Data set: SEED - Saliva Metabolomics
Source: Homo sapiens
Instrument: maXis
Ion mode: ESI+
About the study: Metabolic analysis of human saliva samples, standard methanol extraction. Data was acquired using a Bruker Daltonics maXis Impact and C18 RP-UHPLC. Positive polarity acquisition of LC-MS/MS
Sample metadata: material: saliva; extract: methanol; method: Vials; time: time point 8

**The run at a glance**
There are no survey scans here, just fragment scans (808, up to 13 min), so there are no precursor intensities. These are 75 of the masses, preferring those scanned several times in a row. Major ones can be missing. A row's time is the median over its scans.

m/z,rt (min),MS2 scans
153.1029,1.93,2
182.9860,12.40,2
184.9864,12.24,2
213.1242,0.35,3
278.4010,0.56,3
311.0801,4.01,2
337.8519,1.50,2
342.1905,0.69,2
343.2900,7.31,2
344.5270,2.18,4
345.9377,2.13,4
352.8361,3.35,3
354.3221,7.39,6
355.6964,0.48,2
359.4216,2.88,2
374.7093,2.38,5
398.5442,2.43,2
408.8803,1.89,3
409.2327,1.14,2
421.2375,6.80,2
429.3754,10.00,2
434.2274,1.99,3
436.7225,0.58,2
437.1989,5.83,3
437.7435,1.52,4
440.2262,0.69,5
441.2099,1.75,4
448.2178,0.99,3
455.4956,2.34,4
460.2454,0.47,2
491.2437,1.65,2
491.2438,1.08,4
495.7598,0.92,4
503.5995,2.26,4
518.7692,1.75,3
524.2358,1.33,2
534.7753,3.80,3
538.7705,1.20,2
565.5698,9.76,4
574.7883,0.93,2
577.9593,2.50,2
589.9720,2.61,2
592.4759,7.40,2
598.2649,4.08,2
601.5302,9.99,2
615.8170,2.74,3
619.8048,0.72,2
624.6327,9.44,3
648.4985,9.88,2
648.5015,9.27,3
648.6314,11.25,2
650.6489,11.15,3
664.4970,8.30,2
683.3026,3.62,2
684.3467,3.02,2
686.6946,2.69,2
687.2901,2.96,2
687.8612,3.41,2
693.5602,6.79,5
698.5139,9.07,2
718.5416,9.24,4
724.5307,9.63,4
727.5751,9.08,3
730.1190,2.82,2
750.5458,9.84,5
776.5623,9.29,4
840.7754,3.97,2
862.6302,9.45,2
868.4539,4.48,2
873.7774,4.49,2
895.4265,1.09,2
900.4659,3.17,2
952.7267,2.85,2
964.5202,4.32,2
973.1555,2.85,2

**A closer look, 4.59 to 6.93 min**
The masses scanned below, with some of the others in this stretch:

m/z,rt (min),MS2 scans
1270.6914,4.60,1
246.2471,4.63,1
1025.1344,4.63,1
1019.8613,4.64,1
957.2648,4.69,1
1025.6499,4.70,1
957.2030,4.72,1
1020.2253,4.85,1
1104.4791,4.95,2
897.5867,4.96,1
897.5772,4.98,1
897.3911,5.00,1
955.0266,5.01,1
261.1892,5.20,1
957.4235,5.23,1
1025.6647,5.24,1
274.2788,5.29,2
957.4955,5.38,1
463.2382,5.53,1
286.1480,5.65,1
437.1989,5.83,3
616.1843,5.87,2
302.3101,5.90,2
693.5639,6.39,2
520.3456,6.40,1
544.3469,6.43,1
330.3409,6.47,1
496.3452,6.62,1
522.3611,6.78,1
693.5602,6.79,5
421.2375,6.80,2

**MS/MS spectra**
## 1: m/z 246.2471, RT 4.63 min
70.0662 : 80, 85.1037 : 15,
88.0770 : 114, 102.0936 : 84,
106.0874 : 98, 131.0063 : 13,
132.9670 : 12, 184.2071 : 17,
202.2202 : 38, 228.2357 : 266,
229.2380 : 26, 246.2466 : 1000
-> Precursor loses H2O to 228.2357. No confident formula. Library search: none.

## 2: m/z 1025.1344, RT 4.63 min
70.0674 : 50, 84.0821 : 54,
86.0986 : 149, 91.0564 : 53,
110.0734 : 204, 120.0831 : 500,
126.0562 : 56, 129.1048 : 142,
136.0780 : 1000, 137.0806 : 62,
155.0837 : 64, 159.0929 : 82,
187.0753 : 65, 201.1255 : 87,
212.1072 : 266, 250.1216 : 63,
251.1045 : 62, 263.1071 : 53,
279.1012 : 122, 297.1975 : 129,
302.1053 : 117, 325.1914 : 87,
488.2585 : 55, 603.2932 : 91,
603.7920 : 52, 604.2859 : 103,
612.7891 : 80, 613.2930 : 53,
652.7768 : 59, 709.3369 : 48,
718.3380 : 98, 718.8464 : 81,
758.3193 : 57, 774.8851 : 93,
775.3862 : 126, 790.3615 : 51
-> Small ions: 126.0562 C6H8NO2+, 84.0821 C5H10N+. No confident formula. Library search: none.

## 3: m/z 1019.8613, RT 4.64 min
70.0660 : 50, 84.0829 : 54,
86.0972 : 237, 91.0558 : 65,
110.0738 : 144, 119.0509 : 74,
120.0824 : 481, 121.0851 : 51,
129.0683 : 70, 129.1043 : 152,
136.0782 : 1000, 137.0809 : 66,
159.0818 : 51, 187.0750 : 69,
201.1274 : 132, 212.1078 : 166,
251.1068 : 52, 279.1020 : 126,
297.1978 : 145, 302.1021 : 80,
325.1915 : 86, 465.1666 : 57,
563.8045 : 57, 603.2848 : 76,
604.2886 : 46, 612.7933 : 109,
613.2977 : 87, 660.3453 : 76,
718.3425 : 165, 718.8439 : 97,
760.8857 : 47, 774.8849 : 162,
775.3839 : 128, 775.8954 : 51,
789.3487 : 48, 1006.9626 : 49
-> Small ions: 120.0824 C8H10N+, 86.0972 C5H12N+, 70.0660 C4H8N+. Commonly read as 120.0824 (phenylalanine immonium), 86.0972 (leucine or isoleucine immonium), though other structures fit. No confident formula. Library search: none.

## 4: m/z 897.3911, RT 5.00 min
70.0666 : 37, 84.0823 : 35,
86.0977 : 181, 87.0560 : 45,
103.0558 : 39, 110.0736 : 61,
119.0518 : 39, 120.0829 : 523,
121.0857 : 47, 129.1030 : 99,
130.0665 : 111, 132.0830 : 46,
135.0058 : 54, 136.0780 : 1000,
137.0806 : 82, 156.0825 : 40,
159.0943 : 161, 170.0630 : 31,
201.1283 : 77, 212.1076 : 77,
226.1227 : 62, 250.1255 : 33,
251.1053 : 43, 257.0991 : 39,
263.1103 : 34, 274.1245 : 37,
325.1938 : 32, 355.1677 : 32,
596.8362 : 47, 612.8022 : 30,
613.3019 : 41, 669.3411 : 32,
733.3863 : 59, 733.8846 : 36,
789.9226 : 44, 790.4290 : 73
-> Small ions: 130.0665 C9H8N+, 86.0977 C5H12N+. Commonly read as 86.0977 (leucine or isoleucine immonium), though other structures fit. No confident formula. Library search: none.

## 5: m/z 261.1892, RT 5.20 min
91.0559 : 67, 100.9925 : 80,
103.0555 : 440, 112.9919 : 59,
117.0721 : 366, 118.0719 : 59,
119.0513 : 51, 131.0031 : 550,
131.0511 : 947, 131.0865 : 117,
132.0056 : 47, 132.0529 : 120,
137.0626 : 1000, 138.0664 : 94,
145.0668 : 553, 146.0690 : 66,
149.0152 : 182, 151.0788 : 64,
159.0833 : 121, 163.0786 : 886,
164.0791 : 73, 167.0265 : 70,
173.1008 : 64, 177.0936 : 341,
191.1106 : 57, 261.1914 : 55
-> No confident formula. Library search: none.

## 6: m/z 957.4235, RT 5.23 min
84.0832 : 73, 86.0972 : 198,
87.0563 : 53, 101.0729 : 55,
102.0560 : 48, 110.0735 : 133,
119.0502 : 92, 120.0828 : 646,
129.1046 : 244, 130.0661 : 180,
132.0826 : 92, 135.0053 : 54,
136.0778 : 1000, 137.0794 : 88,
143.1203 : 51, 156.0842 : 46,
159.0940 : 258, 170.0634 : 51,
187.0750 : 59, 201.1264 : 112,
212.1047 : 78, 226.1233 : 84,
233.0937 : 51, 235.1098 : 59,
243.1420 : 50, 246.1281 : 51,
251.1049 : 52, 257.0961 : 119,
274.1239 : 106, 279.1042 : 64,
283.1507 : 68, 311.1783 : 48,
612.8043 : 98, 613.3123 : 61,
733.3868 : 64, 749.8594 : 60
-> Small ions: 130.0661 C9H8N+, 87.0563 C3H7N2O+, 86.0972 C5H12N+. Commonly read as 130.0661 (indole methylene), 86.0972 (leucine or isoleucine immonium), though other structures fit. No confident formula. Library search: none.

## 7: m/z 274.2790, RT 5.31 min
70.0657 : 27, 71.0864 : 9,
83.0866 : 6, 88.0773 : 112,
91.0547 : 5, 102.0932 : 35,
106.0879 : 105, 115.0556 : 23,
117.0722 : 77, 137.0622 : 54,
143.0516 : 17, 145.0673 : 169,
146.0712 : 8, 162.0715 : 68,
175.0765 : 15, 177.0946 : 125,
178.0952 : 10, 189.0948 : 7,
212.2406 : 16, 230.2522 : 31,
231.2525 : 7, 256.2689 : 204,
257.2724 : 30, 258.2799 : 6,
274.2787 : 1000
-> Precursor loses H2O to 256.2689. Small ions: 70.0657 C4H8N+. No confident formula. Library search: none.

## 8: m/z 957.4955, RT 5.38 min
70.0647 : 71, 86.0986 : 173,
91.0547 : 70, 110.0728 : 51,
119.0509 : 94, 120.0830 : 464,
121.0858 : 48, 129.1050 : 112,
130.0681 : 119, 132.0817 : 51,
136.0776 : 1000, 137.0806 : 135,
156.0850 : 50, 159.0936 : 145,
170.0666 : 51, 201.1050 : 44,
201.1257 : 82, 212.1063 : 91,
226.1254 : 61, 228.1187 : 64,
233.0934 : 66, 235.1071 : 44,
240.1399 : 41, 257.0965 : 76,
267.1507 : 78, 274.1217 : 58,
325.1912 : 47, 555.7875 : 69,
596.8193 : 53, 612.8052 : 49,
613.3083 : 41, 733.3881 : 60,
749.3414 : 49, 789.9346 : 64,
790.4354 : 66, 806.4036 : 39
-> Small ions: 132.0817 C9H10N+, 91.0547 C7H7+, 70.0647 C4H8N+. No confident formula. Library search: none.

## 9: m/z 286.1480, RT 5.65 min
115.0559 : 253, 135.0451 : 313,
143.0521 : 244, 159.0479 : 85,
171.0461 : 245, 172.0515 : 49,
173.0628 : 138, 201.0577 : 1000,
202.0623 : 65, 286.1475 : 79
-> Tentative formulas, best first: C14H24NO3S+, score 0.55. The first would be C14H23NO3S as [M+H]+. Under C14H24NO3S+: peaks explained: 201.0577 C9H13O3S+, 173.0628 C8H13O2S+, 159.0479 C7H11O2S+, 143.0521 C7H11OS+, 135.0451 C8H7O2+. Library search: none.

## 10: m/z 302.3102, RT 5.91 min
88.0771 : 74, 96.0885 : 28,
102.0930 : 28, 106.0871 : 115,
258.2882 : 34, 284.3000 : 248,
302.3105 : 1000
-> Precursor loses H2O to 284.3000. Small ions: 88.0771 C4H10NO+. No confident formula. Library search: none.

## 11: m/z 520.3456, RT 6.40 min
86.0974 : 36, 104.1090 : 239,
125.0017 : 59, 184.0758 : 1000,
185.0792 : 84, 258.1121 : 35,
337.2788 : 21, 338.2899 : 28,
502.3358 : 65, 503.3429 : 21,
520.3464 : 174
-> A weak lead: LPC 18:2, C26H50NO7P, [M+H]+. A better scan would help confirm this.
Peaks: 184.0758 C12H10NO+ | 520.3464 C26H51NO7P+ precursor

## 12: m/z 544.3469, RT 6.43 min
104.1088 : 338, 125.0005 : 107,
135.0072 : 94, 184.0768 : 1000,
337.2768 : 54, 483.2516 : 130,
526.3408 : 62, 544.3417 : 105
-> Likely the lipid LPC 20:4 (C28H50NO7P, [M+H]+).
Peaks: 125.0005 C2H6O4P+ | 184.0768 C12H10NO+ | 337.2768 C21H37O3+ | 544.3417 C28H51NO7P+ precursor

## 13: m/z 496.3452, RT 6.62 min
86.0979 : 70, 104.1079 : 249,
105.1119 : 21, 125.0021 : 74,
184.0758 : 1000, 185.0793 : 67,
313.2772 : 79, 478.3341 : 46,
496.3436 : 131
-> Composition C24H51NO7P+; not identified further. Likely class: Glycerophospholipids.
Peaks: 86.0979 C5H12N+ | 104.1079 C5H14NO+ | 184.0758 C12H10NO+ | 478.3341 C24H49NO6P+ loss of H2O | 496.3436 C24H51NO7P+ precursor

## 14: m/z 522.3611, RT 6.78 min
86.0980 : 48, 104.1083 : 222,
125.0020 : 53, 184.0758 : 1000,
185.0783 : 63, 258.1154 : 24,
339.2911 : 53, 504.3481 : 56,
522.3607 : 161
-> Composition C26H53NO7P+; not identified further. Likely class: Glycerophospholipids.
Peaks: 104.1083 C5H14NO+ | 184.0758 C12H10NO+ | 339.2911 C21H39O3+ loss of C5H14NO4P | 504.3481 C26H51NO6P+ loss of H2O | 522.3607 C26H53NO7P+ precursor

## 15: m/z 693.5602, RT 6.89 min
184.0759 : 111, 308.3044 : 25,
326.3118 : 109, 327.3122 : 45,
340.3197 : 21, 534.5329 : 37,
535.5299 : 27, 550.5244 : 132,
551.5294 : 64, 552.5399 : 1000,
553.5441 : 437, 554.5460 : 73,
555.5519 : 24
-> Composition C37H78N2O7P+; not identified further. Likely class: Organic phosphoric acids and derivatives.
Peaks: 184.0759 C12H10NO+ | 550.5244 C35H68NO3+ | 552.5399 C35H70NO3+ loss of C2H8NO4P

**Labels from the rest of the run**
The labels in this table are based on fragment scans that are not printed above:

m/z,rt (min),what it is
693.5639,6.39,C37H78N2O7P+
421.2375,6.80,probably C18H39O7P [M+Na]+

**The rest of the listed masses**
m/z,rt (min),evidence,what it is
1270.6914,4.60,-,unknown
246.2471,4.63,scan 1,unknown
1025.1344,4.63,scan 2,unknown
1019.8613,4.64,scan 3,unknown
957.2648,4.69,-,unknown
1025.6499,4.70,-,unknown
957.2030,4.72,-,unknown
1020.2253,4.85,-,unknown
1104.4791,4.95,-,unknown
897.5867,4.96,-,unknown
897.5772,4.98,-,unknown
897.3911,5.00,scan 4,unknown
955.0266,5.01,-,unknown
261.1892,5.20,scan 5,unknown
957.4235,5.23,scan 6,unknown
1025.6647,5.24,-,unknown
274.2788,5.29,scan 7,unknown
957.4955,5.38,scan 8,unknown
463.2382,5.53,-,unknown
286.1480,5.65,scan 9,unknown
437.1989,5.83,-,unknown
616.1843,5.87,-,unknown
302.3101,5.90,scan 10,unknown
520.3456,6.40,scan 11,"tentatively LPC 18:2, C26H50NO7P [M+H]+"
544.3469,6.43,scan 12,"likely LPC 20:4, C28H50NO7P [M+H]+"
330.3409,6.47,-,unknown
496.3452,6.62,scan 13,C24H51NO7P+
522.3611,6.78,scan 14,C26H53NO7P+
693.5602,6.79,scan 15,C37H78N2O7P+